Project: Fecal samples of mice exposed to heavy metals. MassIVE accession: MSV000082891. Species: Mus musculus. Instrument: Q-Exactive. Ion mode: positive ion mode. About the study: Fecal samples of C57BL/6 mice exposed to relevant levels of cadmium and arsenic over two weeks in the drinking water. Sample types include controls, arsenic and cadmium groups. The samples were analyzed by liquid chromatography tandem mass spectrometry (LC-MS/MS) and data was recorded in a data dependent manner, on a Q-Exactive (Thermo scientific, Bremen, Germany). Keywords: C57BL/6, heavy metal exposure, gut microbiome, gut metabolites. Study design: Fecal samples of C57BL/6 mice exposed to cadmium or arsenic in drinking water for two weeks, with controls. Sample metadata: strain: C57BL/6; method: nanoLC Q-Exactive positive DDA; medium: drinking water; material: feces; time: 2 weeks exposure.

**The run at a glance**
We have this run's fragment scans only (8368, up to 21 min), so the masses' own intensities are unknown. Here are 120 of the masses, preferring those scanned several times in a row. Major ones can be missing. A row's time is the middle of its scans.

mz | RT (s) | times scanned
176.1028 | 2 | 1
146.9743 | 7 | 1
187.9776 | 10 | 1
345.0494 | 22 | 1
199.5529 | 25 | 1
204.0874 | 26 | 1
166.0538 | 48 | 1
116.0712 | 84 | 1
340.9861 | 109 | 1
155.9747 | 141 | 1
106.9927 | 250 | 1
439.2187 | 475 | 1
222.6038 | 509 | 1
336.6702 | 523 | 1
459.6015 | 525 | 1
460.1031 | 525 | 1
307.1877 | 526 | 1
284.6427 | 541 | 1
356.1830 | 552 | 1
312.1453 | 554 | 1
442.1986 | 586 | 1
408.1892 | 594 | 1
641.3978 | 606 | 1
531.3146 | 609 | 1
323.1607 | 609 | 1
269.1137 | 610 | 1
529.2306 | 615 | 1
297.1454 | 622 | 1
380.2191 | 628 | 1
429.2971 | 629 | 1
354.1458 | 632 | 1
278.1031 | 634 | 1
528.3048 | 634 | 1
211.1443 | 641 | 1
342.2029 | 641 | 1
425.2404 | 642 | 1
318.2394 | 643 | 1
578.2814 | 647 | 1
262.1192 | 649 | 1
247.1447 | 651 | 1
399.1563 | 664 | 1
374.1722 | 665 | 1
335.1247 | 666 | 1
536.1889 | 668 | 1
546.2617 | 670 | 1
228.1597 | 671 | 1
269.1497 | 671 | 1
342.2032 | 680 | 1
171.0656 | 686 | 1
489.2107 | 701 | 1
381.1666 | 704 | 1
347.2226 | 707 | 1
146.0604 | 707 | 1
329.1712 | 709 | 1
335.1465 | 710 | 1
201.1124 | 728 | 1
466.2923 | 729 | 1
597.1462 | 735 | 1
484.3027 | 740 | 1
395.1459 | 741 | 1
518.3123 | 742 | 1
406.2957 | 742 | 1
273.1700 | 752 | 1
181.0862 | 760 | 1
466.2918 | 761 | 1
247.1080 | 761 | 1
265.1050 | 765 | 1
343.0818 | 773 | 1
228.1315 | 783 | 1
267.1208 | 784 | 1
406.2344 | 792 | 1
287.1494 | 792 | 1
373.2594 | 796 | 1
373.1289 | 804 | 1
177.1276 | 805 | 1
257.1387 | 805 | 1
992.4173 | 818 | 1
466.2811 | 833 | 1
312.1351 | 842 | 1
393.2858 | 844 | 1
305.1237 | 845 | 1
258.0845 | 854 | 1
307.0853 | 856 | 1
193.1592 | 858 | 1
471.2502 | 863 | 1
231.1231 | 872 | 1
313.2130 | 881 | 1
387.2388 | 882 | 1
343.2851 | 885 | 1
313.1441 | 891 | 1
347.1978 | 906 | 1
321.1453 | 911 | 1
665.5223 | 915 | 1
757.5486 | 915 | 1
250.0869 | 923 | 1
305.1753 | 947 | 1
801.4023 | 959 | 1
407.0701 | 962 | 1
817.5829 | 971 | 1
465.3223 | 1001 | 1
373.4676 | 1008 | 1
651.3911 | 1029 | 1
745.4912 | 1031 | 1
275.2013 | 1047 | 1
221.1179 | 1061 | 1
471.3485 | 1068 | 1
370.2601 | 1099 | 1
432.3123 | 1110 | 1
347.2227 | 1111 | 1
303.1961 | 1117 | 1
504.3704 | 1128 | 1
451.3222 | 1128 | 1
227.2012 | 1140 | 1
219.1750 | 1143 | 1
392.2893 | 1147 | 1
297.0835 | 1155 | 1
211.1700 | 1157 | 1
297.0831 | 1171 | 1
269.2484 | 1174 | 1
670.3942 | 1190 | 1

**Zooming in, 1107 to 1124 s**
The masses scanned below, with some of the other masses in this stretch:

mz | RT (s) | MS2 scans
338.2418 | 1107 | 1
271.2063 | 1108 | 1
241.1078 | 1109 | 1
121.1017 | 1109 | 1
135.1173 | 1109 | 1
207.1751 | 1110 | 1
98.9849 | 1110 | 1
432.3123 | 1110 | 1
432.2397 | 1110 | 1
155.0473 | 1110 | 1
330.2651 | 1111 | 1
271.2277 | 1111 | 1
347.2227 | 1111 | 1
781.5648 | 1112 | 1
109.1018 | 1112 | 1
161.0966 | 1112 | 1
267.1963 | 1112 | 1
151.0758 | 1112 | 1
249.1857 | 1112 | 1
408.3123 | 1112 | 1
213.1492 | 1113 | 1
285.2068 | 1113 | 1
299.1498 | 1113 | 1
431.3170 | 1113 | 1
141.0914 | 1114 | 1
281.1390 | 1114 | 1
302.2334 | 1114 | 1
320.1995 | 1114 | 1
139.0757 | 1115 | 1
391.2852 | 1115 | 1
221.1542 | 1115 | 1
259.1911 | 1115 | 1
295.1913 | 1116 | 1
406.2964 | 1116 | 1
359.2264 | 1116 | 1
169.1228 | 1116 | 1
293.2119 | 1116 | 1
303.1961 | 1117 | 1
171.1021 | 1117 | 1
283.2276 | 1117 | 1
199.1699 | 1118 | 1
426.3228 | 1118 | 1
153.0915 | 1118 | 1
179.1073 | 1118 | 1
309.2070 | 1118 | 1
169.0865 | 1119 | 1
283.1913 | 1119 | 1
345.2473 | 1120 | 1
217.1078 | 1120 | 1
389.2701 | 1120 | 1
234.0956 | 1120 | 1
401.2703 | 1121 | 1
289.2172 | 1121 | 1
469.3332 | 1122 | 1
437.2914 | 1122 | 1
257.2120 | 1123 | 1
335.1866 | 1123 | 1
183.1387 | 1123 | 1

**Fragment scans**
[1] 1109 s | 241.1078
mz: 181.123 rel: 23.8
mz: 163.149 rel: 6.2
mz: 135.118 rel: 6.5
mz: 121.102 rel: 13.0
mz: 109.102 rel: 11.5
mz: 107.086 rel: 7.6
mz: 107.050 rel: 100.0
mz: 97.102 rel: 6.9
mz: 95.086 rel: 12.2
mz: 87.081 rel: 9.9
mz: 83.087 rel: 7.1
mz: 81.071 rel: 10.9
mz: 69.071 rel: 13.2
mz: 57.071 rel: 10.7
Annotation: Likely formula C12H16O5 ([M+H]+, ion C12H17O5+).
Annotated peaks:
57.071 C4H9+
69.071 C5H9+
81.071 C6H9+
83.087 C6H11+
87.081 C5H11O+
95.086 C7H11+
97.102 C7H13+
107.050 C7H7O+
107.086 C8H11+
109.102 C8H13+
121.102 C9H13+
135.118 C10H15+

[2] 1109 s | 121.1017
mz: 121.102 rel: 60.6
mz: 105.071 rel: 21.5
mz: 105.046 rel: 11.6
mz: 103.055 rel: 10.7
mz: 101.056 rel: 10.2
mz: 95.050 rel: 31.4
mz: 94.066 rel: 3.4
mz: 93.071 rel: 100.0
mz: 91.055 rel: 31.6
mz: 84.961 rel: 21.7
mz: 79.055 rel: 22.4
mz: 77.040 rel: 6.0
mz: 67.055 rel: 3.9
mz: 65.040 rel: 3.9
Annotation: Composition C9H13+; not identified further.
Annotated peaks:
77.040 C6H5+ loss of C3H8
79.055 C6H7+ loss of C3H6
91.055 C7H7+ loss of C2H6
93.071 C7H9+ loss of C2H4
105.071 C8H9+ loss of CH4
121.102 C9H13+ (precursor)
Chance of each structure for C9H14O [M+H-H2O]+:
2-methylocta-3,5,7-trien-2-ol, C=CC=CC=CC(C)(C)O 6%
nona-3,5,7-trien-2-ol, CC=CC=CC=CC(C)O 6%
2,6-dimethylhept-5-en-3-yn-2-ol, CC(C)=CC#CC(C)(C)O 4%
something else 84%

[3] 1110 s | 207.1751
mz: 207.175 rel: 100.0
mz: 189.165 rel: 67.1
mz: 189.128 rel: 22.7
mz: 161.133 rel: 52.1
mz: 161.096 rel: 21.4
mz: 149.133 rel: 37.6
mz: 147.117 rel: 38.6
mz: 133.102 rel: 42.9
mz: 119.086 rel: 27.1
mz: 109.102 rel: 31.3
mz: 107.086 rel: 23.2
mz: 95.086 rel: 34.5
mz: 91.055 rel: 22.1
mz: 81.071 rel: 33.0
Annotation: Composition C14H23O+; not identified further.
Annotated peaks:
81.071 C6H9+
91.055 C7H7+
95.086 C7H11+
107.086 C8H11+
109.102 C8H13+ loss of C6H10O
119.086 C9H11+ loss of C5H12O
133.102 C10H13+ loss of C4H10O
147.117 C11H15+ loss of C3H8O
149.133 C11H17+ loss of C3H6O
161.133 C12H17+ loss of C2H6O
189.165 C14H21+ loss of H2O
207.175 C14H23O+ (precursor)

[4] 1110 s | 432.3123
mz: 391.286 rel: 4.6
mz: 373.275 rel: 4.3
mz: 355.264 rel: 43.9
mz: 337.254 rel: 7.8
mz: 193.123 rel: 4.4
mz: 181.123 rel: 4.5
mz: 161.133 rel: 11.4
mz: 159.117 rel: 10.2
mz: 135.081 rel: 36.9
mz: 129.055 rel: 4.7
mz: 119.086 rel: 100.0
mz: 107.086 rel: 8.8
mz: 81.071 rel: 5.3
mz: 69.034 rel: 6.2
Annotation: Composition C26H42NO4+; not identified further.
Annotated peaks:
69.034 C4H5O+
81.071 C6H9+
107.086 C8H11+
119.086 C9H11+
129.055 C6H9O3+
135.081 C9H11O+
159.117 C12H15+
161.133 C12H17+
181.123 C11H17O2+
193.123 C12H17O2+
337.254 C24H33O+
355.264 C24H35O2+ loss of C2H7NO2
373.275 C24H37O3+ loss of C2H5NO
391.286 C24H39O4+ loss of C2H3N

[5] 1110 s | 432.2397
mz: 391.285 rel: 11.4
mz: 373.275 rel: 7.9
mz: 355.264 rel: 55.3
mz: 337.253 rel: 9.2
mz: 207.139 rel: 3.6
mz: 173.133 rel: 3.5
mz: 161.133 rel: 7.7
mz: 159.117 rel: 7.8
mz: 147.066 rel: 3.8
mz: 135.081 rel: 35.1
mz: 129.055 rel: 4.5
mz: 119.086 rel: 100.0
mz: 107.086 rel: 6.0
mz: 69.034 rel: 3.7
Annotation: Ion formula probably C24H34NO6+. This spectrum alone may not be enough to confirm it.
Annotated peaks:
107.086 C8H11+
119.086 C9H11+
129.055 C6H9O3+
135.081 C9H11O+
159.117 C12H15+
161.133 C12H17+

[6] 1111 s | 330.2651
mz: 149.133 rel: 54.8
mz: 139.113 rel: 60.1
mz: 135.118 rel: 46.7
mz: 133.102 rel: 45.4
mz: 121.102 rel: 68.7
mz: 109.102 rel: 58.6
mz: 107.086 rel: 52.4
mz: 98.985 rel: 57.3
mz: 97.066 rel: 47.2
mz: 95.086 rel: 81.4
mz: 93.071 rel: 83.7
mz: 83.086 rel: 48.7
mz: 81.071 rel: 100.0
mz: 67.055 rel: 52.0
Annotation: Likely formula C18H32O4 ([M+NH4]+, ion C18H36NO4+).
Annotated peaks:
67.055 C5H7+
81.071 C6H9+
83.086 C6H11+
93.071 C7H9+
95.086 C7H11+
97.066 C6H9O+
107.086 C8H11+
109.102 C8H13+
121.102 C9H13+
133.102 C10H13+
135.118 C10H15+
139.113 C9H15O+
149.133 C11H17+

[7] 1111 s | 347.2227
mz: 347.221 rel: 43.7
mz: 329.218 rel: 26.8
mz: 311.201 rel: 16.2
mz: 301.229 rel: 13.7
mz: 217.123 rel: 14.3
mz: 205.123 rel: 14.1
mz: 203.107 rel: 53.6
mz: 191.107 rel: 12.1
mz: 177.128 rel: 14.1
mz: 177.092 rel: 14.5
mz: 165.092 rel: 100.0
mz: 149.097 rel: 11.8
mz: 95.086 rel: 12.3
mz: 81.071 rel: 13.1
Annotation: Likely formula C21H30O4 ([M+H]+, ion C21H31O4+).
Annotated peaks:
81.071 C6H9+
95.086 C7H11+
149.097 C10H13O+
165.092 C10H13O2+
177.092 C11H13O2+
177.128 C12H17O+
191.107 C12H15O2+
203.107 C13H15O2+
205.123 C13H17O2+
217.123 C14H17O2+
311.201 C21H27O2+ loss of 2 H2O
347.221 C21H31O4+ (precursor)
Chance of each structure for C21H30O4 [M+H]+:
Cc1c(C)c2c(c(C)c1O)C=CC(C)(CCCC(C)CCC(=O)O)O2 (in silico) 13%
something else 87%

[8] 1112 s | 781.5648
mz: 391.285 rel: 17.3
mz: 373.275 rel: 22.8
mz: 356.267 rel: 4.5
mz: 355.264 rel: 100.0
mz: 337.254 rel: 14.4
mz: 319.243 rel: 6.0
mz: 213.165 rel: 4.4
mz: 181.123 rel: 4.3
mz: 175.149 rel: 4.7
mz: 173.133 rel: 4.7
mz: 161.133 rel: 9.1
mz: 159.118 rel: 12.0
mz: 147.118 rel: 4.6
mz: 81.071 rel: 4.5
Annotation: Composition C48H77O8+; not identified further. Likely class: Steroids and steroid derivatives.
Annotated peaks:
81.071 C6H9+
147.118 C11H15+
159.118 C12H15+
161.133 C12H17+
173.133 C13H17+
175.149 C13H19+
181.123 C11H17O2+
213.165 C16H21+
319.243 C24H31+
337.254 C24H33O+
355.264 C24H35O2+
373.275 C24H37O3+
391.285 C24H39O4+

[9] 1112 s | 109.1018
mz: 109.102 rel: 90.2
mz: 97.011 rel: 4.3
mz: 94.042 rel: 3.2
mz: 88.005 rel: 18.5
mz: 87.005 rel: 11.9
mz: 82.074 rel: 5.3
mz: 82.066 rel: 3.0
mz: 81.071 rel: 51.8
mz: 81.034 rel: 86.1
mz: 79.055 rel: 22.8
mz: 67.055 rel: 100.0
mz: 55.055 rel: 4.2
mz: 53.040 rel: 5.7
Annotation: Composition C8H13+; not identified further.
Annotated peaks:
53.040 C4H5+ loss of C4H8
55.055 C4H7+ loss of C4H6
67.055 C5H7+ loss of C3H6
79.055 C6H7+ loss of C2H6
81.071 C6H9+ loss of C2H4
109.102 C8H13+ (precursor)

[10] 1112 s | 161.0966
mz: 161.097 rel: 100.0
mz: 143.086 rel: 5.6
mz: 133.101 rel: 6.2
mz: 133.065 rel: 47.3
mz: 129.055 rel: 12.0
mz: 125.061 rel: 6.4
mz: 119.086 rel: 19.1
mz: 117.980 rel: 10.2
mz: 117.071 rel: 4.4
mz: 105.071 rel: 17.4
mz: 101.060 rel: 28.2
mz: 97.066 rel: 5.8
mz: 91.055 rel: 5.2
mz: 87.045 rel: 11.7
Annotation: Composition C11H13O+; not identified further.
Annotated peaks:
91.055 C7H7+ loss of C4H6O
97.066 C6H9O+ loss of C5H4
105.071 C8H9+ loss of C3H4O
117.071 C9H9+ loss of C2H4O
119.086 C9H11+ loss of C2H2O
133.065 C9H9O+ loss of C2H4
133.101 C10H13+ loss of CO
143.086 C11H11+ loss of H2O
161.097 C11H13O+ (precursor)
Chance of each structure for C11H14O2 [M+H-H2O]+:
3-(4-ethylphenyl)propanoic Acid, CCc1ccc(CCC(=O)O)cc1 12%
Ethyl 3-phenylpropionate, CCOC(=O)CCc1ccccc1 4%
something else 84%

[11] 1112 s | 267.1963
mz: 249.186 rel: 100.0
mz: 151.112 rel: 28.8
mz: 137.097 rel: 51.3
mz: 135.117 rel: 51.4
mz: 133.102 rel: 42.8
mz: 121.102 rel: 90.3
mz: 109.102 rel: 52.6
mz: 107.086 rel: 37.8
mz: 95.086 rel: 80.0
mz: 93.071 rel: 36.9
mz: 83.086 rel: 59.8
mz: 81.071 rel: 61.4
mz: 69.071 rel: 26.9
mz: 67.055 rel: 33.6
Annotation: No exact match. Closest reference: FA 18:2;O3 ([M+H-2H2O]+ 293.2111), shifted by -26.0157 (-C2H2). Ion formula C16H27O3+. The scaffold is a hypothesis.
Annotated peaks:
67.055 C5H7+
69.071 C5H9+
81.071 C6H9+
83.086 C6H11+
93.071 C7H9+
95.086 C7H11+
107.086 C8H11+
109.102 C8H13+
121.102 C9H13+
133.102 C10H13+
135.117 C10H15+
137.097 C9H13O+
151.112 C10H15O+
249.186 C16H25O2+ loss of H2O

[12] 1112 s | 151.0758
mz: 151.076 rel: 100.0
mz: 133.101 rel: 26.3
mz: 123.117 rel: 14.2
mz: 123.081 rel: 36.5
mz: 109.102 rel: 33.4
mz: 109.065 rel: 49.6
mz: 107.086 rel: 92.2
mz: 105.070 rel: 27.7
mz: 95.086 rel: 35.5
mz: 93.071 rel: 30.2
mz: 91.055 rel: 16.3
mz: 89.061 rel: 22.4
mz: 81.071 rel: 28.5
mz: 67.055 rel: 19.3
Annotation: Composition C9H11O2+; not identified further.
Annotated peaks:
67.055 C5H7+ loss of C4H4O2
81.071 C6H9+ loss of C3H2O2
91.055 C7H7+ loss of C2H4O2
93.071 C7H9+ loss of C2H2O2
95.086 C7H11+ loss of C2O2
105.070 C8H9+ loss of CH2O2
107.086 C8H11+ loss of CO2
109.065 C7H9O+ loss of C2H2O
123.081 C8H11O+ loss of CO
151.076 C9H11O2+ (precursor)

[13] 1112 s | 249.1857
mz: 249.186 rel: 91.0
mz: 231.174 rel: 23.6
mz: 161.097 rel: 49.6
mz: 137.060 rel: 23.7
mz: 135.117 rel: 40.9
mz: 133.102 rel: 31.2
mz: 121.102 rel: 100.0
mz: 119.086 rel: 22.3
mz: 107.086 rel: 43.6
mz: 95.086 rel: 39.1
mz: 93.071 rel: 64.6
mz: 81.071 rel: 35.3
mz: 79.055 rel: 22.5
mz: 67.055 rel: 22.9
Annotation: Composition C16H25O2+; not identified further.
Annotated peaks:
67.055 C5H7+
79.055 C6H7+
81.071 C6H9+
93.071 C7H9+
95.086 C7H11+
107.086 C8H11+
119.086 C9H11+
121.102 C9H13+
133.102 C10H13+
135.117 C10H15+
137.060 C8H9O2+
161.097 C11H13O+ loss of C5H12O
249.186 C16H25O2+ (precursor)

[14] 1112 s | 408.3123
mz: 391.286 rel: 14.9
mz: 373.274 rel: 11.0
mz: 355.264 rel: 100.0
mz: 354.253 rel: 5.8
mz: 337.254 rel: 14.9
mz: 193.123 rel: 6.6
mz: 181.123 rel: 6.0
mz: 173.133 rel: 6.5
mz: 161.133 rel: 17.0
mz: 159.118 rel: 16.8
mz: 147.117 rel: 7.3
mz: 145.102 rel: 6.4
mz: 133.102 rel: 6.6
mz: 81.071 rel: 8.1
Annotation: [M+NH4]+ of C24H38O4; a weak lead is 7alpha-hydroxy-3-oxo-5beta-cholan-24-oate, CC(CCC(=O)O)C1CCC2C3C(O)CC4CC(=O)CCC4(C)C3CCC12C or something close to it. Likely class: Steroids and steroid derivatives.
Annotated peaks:
81.071 C6H9+
133.102 C10H13+
145.102 C11H13+
147.117 C11H15+
159.118 C12H15+
161.133 C12H17+
173.133 C13H17+
181.123 C11H17O2+
193.123 C12H17O2+
337.254 C24H33O+
355.264 C24H35O2+ loss of 2 H2O + NH3
373.274 C24H37O3+ loss of H2O + NH3
391.286 C24H39O4+ loss of NH3

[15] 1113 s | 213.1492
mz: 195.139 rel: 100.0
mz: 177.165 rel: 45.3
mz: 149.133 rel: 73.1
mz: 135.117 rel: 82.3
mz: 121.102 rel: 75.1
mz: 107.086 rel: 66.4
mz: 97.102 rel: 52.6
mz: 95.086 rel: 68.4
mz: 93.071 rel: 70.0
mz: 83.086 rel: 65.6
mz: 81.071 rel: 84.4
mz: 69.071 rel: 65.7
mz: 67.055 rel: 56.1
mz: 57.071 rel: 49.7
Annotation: Composition C12H21O3+; not identified further.
Annotated peaks:
57.071 C4H9+
67.055 C5H7+
69.071 C5H9+
81.071 C6H9+
83.086 C6H11+
93.071 C7H9+
95.086 C7H11+
97.102 C7H13+
107.086 C8H11+
121.102 C9H13+ loss of C3H8O3
135.117 C10H15+ loss of C2H6O3
149.133 C11H17+ loss of CH2O2 + H2O
195.139 C12H19O2+ loss of H2O

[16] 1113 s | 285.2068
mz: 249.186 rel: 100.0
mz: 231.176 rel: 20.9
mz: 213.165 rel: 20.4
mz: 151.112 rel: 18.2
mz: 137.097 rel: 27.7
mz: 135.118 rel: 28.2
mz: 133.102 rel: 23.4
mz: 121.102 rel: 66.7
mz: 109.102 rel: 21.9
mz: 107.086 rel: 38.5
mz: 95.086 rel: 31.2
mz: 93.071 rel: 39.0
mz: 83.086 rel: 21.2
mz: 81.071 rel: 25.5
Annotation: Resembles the [M+H-H2O]+ spectrum of FA 18:2;O3 (m/z 311.2217); the precursor differs by -C2H2. That gives C16H29O4+. The formula is firmer than the structure.
Annotated peaks:
81.071 C6H9+
83.086 C6H11+
93.071 C7H9+
95.086 C7H11+
107.086 C8H11+
109.102 C8H13+
121.102 C9H13+
133.102 C10H13+
135.118 C10H15+
137.097 C9H13O+
151.112 C10H15O+
213.165 C16H21+
231.176 C16H23O+ loss of 3 H2O
249.186 C16H25O2+ loss of 2 H2O

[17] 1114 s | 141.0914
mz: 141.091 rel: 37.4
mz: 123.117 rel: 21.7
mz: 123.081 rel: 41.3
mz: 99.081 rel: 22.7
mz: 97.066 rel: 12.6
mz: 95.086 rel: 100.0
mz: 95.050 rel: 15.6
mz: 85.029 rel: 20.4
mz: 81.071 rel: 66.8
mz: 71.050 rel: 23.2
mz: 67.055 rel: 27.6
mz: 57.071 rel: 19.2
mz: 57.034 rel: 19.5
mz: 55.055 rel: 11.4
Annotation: Likely formula C8H12O2 ([M+H]+, ion C8H13O2+).
Annotated peaks:
55.055 C4H7+ loss of C4H6O2
57.034 C3H5O+ loss of C5H8O
57.071 C4H9+ loss of C4H4O2
67.055 C5H7+ loss of C3H6O2
71.050 C4H7O+ loss of C4H6O
81.071 C6H9+ loss of C2H4O2
85.029 C4H5O2+ loss of C4H8
95.050 C6H7O+ loss of C2H6O
95.086 C7H11+ loss of CH2O2
97.066 C6H9O+ loss of C2H4O
99.081 C6H11O+ loss of C2H2O
123.081 C8H11O+ loss of H2O
141.091 C8H13O2+ (precursor)

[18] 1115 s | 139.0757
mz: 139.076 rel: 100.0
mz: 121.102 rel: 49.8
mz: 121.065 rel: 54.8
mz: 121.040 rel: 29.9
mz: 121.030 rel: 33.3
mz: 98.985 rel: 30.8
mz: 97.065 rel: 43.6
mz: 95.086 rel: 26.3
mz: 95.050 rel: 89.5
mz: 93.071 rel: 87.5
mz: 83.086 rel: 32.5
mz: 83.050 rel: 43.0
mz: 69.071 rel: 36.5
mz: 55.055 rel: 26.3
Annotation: Composition C8H11O2+; not identified further.
Annotated peaks:
55.055 C4H7+ loss of C4H4O2
69.071 C5H9+ loss of C3H2O2
83.050 C5H7O+ loss of C3H4O
83.086 C6H11+ loss of C2O2
93.071 C7H9+ loss of CH2O2
95.050 C6H7O+ loss of C2H4O
95.086 C7H11+ loss of CO2
97.065 C6H9O+ loss of C2H2O
121.065 C8H9O+ loss of H2O
139.076 C8H11O2+ (precursor)

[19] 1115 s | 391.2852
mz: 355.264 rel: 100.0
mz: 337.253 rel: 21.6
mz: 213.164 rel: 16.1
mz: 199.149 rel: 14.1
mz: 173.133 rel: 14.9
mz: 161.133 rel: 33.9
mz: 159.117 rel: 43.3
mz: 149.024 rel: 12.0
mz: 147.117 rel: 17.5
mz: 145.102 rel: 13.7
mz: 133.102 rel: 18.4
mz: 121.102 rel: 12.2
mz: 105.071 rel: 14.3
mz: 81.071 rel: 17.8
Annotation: Composition C24H39O4+; not identified further. Likely class: Steroids and steroid derivatives.
Annotated peaks:
81.071 C6H9+
105.071 C8H9+
121.102 C9H13+
133.102 C10H13+
145.102 C11H13+
147.117 C11H15+
149.024 C8H5O3+
159.117 C12H15+
161.133 C12H17+
173.133 C13H17+
199.149 C15H19+
213.164 C16H21+
337.253 C24H33O+ loss of 3 H2O
355.264 C24H35O2+ loss of 2 H2O

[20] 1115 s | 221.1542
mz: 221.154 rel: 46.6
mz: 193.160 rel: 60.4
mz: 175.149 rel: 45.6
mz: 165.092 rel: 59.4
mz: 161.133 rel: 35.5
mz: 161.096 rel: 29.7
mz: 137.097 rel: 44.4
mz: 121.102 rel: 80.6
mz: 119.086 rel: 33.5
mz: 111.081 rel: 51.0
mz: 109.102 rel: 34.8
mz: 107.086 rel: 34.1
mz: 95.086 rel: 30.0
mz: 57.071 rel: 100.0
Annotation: Composition C14H21O2+; not identified further.
Annotated peaks:
57.071 C4H9+
95.086 C7H11+
107.086 C8H11+
109.102 C8H13+
111.081 C7H11O+
119.086 C9H11+
121.102 C9H13+
137.097 C9H13O+ loss of C5H8O
161.096 C11H13O+ loss of C3H8O
161.133 C12H17+ loss of C2H4O2
165.092 C10H13O2+ loss of C4H8
175.149 C13H19+ loss of CH2O2
193.160 C13H21O+ loss of CO
221.154 C14H21O2+ (precursor)

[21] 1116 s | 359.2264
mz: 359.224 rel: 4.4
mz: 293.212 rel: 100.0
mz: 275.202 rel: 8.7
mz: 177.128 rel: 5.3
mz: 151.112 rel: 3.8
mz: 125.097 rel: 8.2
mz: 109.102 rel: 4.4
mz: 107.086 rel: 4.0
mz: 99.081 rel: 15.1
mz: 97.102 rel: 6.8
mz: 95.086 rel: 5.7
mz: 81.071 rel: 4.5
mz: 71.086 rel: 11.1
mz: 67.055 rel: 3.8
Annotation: By mass alone: 125.097 C8H13O+, 99.081 C6H11O+, 97.102 C7H13+, 95.086 C7H11+, 71.086 C5H11+. Formula candidates: C19H35O4S+, score 0.44. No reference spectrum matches.

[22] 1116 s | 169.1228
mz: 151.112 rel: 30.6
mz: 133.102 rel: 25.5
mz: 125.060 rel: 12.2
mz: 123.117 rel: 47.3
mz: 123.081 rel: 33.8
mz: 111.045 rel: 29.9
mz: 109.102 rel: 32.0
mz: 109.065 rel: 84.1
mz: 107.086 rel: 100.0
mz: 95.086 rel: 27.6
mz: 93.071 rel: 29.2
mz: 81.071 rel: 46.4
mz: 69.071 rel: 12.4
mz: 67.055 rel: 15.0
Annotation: Composition C10H17O2+; not identified further.
Annotated peaks:
67.055 C5H7+
69.071 C5H9+
81.071 C6H9+ loss of C4H8O2
93.071 C7H9+ loss of C3H8O2
95.086 C7H11+ loss of C3H6O2
107.086 C8H11+ loss of C2H6O2
109.065 C7H9O+ loss of C3H8O
109.102 C8H13+ loss of C2H4O2
111.045 C6H7O2+ loss of C4H10
123.081 C8H11O+ loss of C2H6O
123.117 C9H15+ loss of CH2O2
125.060 C7H9O2+ loss of C3H8
133.102 C10H13+ loss of 2 H2O
151.112 C10H15O+ loss of H2O

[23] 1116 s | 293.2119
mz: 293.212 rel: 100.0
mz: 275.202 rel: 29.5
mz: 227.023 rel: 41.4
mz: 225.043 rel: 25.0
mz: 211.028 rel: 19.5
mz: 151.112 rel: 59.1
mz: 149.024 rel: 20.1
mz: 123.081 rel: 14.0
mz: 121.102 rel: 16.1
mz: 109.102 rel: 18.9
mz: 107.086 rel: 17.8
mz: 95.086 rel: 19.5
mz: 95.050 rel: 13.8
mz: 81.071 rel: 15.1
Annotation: Composition C18H29O3+; not identified further.
Annotated peaks:
81.071 C6H9+
95.050 C6H7O+
95.086 C7H11+
107.086 C8H11+
109.102 C8H13+
121.102 C9H13+
123.081 C8H11O+
151.112 C10H15O+
275.202 C18H27O2+ loss of H2O
293.212 C18H29O3+ (precursor)

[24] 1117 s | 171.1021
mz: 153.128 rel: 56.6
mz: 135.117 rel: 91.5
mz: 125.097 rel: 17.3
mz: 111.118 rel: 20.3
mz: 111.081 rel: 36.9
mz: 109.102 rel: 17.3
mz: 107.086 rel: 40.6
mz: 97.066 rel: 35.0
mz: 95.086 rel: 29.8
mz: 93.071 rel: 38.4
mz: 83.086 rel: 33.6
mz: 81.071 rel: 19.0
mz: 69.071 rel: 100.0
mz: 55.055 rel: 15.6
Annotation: Likely formula C9H14O3 ([M+H]+, ion C9H15O3+).
Annotated peaks:
55.055 C4H7+
69.071 C5H9+
81.071 C6H9+ loss of C3H6O3
83.086 C6H11+ loss of C3H4O3
93.071 C7H9+ loss of C2H6O3
95.086 C7H11+ loss of C2H4O3
97.066 C6H9O+ loss of C3H6O2
107.086 C8H11+ loss of CH2O2 + H2O
109.102 C8H13+ loss of CH2O3
111.081 C7H11O+ loss of C2H4O2
125.097 C8H13O+ loss of CH2O2
Chance of each structure for C9H14O3 [M+H]+:
4-hydroxybut-2-enyl 2-methylbut-2-enoate, CC=C(C)C(=O)OCC=CCO 18%
[(Z)-hex-2-enyl] 2-oxopropanoate, CCCC=CCOC(=O)C(C)=O 4%
something else 78%

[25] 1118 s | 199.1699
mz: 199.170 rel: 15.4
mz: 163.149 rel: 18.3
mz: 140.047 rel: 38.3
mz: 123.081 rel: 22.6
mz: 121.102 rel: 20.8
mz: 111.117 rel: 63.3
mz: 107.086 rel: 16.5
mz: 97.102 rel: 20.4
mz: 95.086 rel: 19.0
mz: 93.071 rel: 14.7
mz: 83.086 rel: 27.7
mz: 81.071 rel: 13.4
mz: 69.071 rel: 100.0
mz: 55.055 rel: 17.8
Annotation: Likely formula C12H22O2 ([M+H]+, ion C12H23O2+).
Annotated peaks:
55.055 C4H7+
69.071 C5H9+
81.071 C6H9+
83.086 C6H11+
93.071 C7H9+
95.086 C7H11+
97.102 C7H13+
107.086 C8H11+
111.117 C8H15+ loss of C4H8O2
121.102 C9H13+
163.149 C12H19+ loss of 2 H2O
199.170 C12H23O2+ (precursor)
Chance of each structure for C12H22O2 [M+H]+:
oct-7-enyl butanoate, C=CCCCCCCOC(=O)CCC 5%
oct-7-enyl 2-methylpropanoate, C=CCCCCCCOC(=O)C(C)C 5%
something else 90%

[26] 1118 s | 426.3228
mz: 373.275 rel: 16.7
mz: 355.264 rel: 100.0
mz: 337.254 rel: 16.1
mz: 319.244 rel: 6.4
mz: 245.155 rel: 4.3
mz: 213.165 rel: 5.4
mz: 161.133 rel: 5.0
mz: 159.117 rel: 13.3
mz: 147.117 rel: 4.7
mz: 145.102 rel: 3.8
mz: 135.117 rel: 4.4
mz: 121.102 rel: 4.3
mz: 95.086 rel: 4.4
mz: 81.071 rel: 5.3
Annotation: [M+NH4]+, C24H40O5, CC(CCC(=O)O)C1CCC2C3C(O)CC4CC(O)CCC4(C)C3CC(O)C12C, cholic acid [level 2]. Class: Lipids and lipid-like molecules > Steroids and steroid derivatives.
Annotated peaks:
81.071 C6H9+
95.086 C7H11+
121.102 C9H13+
135.117 C10H15+
145.102 C11H13+
147.117 C11H15+
159.117 C12H15+
161.133 C12H17+
213.165 C16H21+
337.254 C24H33O+
355.264 C24H35O2+
373.275 C24H37O3+ loss of 2 H2O + NH3

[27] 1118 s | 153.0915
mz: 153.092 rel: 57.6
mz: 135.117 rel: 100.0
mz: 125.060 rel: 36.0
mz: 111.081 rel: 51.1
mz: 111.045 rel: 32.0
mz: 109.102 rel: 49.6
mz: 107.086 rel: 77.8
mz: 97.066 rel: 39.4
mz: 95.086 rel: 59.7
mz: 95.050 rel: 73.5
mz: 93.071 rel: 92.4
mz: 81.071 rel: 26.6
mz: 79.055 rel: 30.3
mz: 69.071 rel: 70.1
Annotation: Composition C9H13O2+; not identified further.
Annotated peaks:
69.071 C5H9+ loss of C4H4O2
79.055 C6H7+ loss of C3H6O2
81.071 C6H9+ loss of C3H4O2
93.071 C7H9+ loss of C2H4O2
95.050 C6H7O+ loss of C3H6O
95.086 C7H11+ loss of C2H2O2
97.066 C6H9O+ loss of C3H4O
107.086 C8H11+ loss of CH2O2
109.102 C8H13+ loss of CO2
111.045 C6H7O2+ loss of C3H6
111.081 C7H11O+ loss of C2H2O
125.060 C7H9O2+ loss of C2H4
153.092 C9H13O2+ (precursor)

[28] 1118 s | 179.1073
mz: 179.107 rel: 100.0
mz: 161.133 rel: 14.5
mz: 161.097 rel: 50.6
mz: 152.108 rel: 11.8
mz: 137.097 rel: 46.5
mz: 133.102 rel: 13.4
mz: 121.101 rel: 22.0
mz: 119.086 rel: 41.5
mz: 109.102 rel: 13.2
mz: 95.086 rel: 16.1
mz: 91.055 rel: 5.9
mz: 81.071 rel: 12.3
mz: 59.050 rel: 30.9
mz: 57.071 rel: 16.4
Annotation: Composition C11H15O2+; not identified further. Possibly formed in the source.
Annotated peaks:
57.071 C4H9+
59.050 C3H7O+
81.071 C6H9+ loss of C5H6O2
91.055 C7H7+ loss of C4H8O2
95.086 C7H11+ loss of C4H4O2
109.102 C8H13+ loss of C3H2O2
119.086 C9H11+ loss of C2H4O2
121.101 C9H13+ loss of C2H2O2
133.102 C10H13+ loss of CH2O2
137.097 C9H13O+ loss of C2H2O
161.097 C11H13O+ loss of H2O
179.107 C11H15O2+ (precursor)

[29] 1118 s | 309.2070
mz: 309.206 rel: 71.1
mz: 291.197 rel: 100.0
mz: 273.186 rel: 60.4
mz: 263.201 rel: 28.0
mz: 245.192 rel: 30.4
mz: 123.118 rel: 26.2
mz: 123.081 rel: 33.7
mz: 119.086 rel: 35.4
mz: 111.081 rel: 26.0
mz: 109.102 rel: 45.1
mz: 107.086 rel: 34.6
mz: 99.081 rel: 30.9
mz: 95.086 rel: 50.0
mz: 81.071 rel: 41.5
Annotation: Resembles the [M+H-2H2O]+ spectrum of FA 18:2;O3 (m/z 293.2111); the precursor differs by +O. That gives C18H29O4+. Treat the relationship as a lead only.
Annotated peaks:
81.071 C6H9+
95.086 C7H11+
99.081 C6H11O+
107.086 C8H11+
109.102 C8H13+
111.081 C7H11O+
119.086 C9H11+
123.081 C8H11O+
123.118 C9H15+
245.192 C17H25O+ loss of CH2O2 + H2O
263.201 C17H27O2+ loss of CH2O2
273.186 C18H25O2+ loss of 2 H2O
291.197 C18H27O3+ loss of H2O
309.206 C18H29O4+ (precursor)

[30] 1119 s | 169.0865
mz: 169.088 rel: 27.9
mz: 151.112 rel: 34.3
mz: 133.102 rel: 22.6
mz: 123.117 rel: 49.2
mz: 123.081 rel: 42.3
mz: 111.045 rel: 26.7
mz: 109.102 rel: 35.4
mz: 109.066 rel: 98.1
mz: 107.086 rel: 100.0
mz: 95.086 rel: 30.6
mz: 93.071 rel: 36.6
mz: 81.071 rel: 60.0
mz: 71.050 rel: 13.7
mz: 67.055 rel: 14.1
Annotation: Likely formula C9H12O3 ([M+H]+, ion C9H13O3+).
Annotated peaks:
67.055 C5H7+
71.050 C4H7O+ loss of C5H6O2
81.071 C6H9+ loss of C3H4O3
93.071 C7H9+ loss of C2H4O3
95.086 C7H11+ loss of C2H2O3
107.086 C8H11+ loss of CH2O3
109.066 C7H9O+ loss of C2H4O2
111.045 C6H7O2+ loss of C3H6O
123.081 C8H11O+ loss of CH2O2
169.088 C9H13O3+ (precursor)

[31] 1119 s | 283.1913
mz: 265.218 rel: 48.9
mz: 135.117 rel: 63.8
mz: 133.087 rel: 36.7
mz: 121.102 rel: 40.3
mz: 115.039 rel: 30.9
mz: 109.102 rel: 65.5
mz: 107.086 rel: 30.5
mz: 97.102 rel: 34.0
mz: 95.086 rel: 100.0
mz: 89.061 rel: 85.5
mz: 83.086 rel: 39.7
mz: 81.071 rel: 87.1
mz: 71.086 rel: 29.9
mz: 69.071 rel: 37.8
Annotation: Likely formula C16H26O4 ([M+H]+, ion C16H27O4+).
Annotated peaks:
69.071 C5H9+
71.086 C5H11+
81.071 C6H9+
83.086 C6H11+
95.086 C7H11+
97.102 C7H13+
107.086 C8H11+
109.102 C8H13+
115.039 C5H7O3+
121.102 C9H13+
135.117 C10H15+

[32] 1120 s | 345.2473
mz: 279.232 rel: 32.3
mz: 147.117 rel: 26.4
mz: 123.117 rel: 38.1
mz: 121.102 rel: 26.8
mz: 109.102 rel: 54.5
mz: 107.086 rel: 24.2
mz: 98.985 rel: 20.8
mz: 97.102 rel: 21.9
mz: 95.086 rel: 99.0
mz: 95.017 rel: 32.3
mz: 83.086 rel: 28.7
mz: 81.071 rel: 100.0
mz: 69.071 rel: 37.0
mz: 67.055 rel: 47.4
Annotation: By mass alone: 123.117 C9H15+, 121.102 C9H13+, 109.102 C8H13+, 107.086 C8H11+, 97.102 C7H13+, 95.086 C7H11+, 83.086 C6H11+, 81.071 C6H9+, 69.071 C5H9+, 67.055 C5H7+. Formula candidates: C19H37O3S+, score 0.44. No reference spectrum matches.

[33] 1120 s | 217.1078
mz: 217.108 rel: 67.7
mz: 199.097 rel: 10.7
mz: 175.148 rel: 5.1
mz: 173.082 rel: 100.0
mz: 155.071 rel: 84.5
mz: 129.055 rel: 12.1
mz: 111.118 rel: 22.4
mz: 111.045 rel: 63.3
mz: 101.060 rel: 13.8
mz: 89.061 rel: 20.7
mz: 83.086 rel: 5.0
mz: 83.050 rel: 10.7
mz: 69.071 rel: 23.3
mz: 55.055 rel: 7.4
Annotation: Composition C10H17O5+; not identified further.
Annotated peaks:
55.055 C4H7+
69.071 C5H9+
83.050 C5H7O+
83.086 C6H11+
89.061 C4H9O2+
101.060 C5H9O2+
111.045 C6H7O2+
111.118 C8H15+
129.055 C6H9O3+ loss of C4H8O2
155.071 C8H11O3+ loss of C2H6O2
173.082 C8H13O4+ loss of C2H4O
199.097 C10H15O4+ loss of H2O
217.108 C10H17O5+ (precursor)

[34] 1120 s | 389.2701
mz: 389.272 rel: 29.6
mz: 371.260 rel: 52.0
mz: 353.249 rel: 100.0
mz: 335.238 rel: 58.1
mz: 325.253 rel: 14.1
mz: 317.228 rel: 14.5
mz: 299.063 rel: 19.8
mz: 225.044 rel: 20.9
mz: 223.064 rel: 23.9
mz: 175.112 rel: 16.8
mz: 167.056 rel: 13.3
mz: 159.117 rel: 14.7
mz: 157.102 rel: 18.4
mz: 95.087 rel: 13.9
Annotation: Composition C24H37O4+; not identified further. Likely class: Steroids and steroid derivatives.
Annotated peaks:
95.087 C7H11+
157.102 C12H13+
159.117 C12H15+
175.112 C12H15O+
317.228 C24H29+
325.253 C23H33O+ loss of CH2O2 + H2O
335.238 C24H31O+ loss of 3 H2O
353.249 C24H33O2+ loss of 2 H2O
371.260 C24H35O3+ loss of H2O
389.272 C24H37O4+ (precursor)

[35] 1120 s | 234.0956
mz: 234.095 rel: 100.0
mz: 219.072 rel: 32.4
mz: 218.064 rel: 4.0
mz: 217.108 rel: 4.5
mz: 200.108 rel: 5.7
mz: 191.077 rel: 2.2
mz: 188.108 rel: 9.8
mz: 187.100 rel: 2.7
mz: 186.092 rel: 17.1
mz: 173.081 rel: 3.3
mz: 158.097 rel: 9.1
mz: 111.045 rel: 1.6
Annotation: Likely formula C13H15NOS ([M+H]+, ion C13H16NOS+).
Annotated peaks:
158.097 C11H12N+ loss of C2H4OS
186.092 C12H12NO+ loss of CH4S
188.108 C12H14NO+ loss of CH2S
200.108 C13H14NO+ loss of H2S
218.064 C12H12NOS+ loss of CH4
219.072 C12H13NOS+•
234.095 C13H16NOS+ (precursor)

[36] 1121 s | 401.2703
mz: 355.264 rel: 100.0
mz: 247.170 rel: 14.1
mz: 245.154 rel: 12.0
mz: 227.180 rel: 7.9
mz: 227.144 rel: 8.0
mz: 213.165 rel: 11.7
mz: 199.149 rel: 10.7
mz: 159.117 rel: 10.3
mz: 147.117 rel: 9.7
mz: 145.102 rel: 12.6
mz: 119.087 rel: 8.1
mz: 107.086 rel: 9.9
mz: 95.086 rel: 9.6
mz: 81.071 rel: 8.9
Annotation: Likely formula C25H40O6 ([M+H-2H2O]+, ion C25H37O4+). Likely class: Steroids and steroid derivatives.
Annotated peaks:
81.071 C6H9+
95.086 C7H11+
107.086 C8H11+
119.087 C9H11+
145.102 C11H13+
147.117 C11H15+
159.117 C12H15+
199.149 C15H19+
213.165 C16H21+
227.144 C16H19O+
227.180 C17H23+
245.154 C16H21O2+
247.170 C16H23O2+
355.264 C24H35O2+ loss of CH2O2
Chance of each structure for C25H40O6 [M+H-2H2O]+:
CC(CCC(=O)O)C1CCC2C3C(O)CC4CC(OC=O)CCC4(C)C3CC(O)C12C (in silico) 13%
something else 87%

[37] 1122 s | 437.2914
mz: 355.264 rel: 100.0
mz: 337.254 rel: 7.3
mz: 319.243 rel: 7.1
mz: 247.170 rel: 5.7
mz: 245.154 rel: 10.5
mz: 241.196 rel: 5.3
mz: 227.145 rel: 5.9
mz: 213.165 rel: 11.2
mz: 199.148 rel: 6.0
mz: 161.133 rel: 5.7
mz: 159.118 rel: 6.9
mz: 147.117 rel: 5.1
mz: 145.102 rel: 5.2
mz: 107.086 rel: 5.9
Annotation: Likely formula C25H40O6 ([M+H]+, ion C25H41O6+). Likely class: Steroids and steroid derivatives.
Annotated peaks:
107.086 C8H11+
145.102 C11H13+
147.117 C11H15+
159.118 C12H15+
161.133 C12H17+
199.148 C15H19+
213.165 C16H21+
227.145 C16H19O+
241.196 C18H25+
245.154 C16H21O2+
247.170 C16H23O2+
319.243 C24H31+
337.254 C24H33O+
355.264 C24H35O2+

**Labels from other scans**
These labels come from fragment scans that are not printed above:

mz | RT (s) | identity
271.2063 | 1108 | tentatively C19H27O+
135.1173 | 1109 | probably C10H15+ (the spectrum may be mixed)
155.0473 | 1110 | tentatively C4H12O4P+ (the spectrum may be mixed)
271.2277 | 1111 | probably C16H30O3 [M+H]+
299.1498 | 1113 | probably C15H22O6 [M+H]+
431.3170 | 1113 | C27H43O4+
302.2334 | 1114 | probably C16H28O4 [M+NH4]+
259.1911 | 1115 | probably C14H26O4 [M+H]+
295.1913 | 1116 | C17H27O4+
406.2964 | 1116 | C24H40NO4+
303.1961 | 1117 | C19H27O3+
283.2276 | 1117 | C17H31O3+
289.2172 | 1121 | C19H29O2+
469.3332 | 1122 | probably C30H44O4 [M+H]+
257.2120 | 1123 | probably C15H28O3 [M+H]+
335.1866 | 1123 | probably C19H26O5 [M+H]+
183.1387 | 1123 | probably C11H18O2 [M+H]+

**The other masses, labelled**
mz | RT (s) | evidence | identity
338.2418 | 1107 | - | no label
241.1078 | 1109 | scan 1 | probably C12H16O5 [M+H]+
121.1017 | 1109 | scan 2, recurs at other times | C9H13+ (perhaps background, or a peak's tail)
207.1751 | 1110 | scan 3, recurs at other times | C14H23O+ (perhaps background, or a peak's tail)
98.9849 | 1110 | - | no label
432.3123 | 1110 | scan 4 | C26H42NO4+
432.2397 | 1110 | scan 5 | tentatively C24H34NO6+
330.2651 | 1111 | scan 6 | probably C18H32O4 [M+NH4]+
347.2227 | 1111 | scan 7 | probably C21H30O4 [M+H]+
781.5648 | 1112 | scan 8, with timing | probably [2M+H]+ of the molecule that gives 408.3123 (tentatively 7alpha-hydroxy-3-oxo-5beta-cholan-24-oate or an isomer)
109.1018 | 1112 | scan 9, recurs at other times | C8H13+ (perhaps background, or a peak's tail)
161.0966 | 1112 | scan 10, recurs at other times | C11H13O+ (perhaps background, or a peak's tail)
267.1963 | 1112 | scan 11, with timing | probably [M+H-H2O]+ of the molecule that gives 302.2334 (C16H28O4)
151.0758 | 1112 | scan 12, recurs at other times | C9H11O2+ (perhaps background, or a peak's tail)
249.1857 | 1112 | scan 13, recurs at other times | C16H25O2+ (perhaps background, or a peak's tail)
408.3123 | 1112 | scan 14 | tentatively 7alpha-hydroxy-3-oxo-5beta-cholan-24-oate or an isomer, C24H38O4 [M+NH4]+
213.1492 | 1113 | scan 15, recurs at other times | C12H21O3+ (perhaps background, or a peak's tail)
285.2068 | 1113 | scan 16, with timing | probably [M+H]+ of the molecule that gives 302.2334 (C16H28O4)
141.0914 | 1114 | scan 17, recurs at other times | probably C8H12O2 [M+H]+ (perhaps background, or a peak's tail)
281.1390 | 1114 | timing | probably [M+H-H2O]+ of the molecule that gives 299.1498 (C15H22O6)
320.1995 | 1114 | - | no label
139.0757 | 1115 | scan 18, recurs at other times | C8H11O2+ (perhaps background, or a peak's tail)
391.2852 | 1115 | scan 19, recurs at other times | C24H39O4+ (perhaps background, or a peak's tail)
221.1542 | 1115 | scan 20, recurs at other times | C14H21O2+ (perhaps background, or a peak's tail)
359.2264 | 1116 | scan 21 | no label
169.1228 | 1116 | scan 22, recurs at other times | C10H17O2+ (perhaps background, or a peak's tail)
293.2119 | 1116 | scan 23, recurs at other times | C18H29O3+ (perhaps background, or a peak's tail)
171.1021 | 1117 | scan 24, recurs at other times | probably C9H14O3 [M+H]+ (perhaps background, or a peak's tail)
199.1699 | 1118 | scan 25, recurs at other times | probably C12H22O2 [M+H]+ (perhaps background, or a peak's tail)
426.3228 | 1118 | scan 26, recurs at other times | putatively cholic acid, C24H40O5 [M+NH4]+ (perhaps background, or a peak's tail)
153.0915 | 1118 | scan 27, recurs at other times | C9H13O2+ (perhaps background, or a peak's tail)
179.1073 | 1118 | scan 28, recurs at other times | C11H15O2+ (perhaps background, or a peak's tail)
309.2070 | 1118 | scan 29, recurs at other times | C18H29O4+ (perhaps background, or a peak's tail)
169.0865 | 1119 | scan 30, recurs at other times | probably C9H12O3 [M+H]+ (perhaps background, or a peak's tail)
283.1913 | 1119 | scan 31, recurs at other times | probably C16H26O4 [M+H]+ (perhaps background, or a peak's tail)
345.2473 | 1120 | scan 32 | no label
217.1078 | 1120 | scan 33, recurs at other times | C10H17O5+ (perhaps background, or a peak's tail)
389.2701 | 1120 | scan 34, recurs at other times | C24H37O4+ (perhaps background, or a peak's tail)
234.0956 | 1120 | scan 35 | probably C13H15NOS [M+H]+
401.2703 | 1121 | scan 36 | probably C25H40O6 [M+H-2H2O]+
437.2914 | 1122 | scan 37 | probably C25H40O6 [M+H]+

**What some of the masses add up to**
- At 1112 s, 2 masses probably come from one molecule, tentatively 7alpha-hydroxy-3-oxo-5beta-cholan-24-oate or an isomer (C24H38O4): 408.3123 [M+NH4]+ and 781.5648 [2M+H]+.
- At 1113 s, 2 masses probably come from one molecule, C15H22O6: 299.1498 [M+H]+ and 281.1390 [M+H-H2O]+.
- At 1114 s, 3 masses probably come from one molecule, C16H28O4: 302.2334 [M+NH4]+, 285.2068 [M+H]+ and 267.1963 [M+H-H2O]+.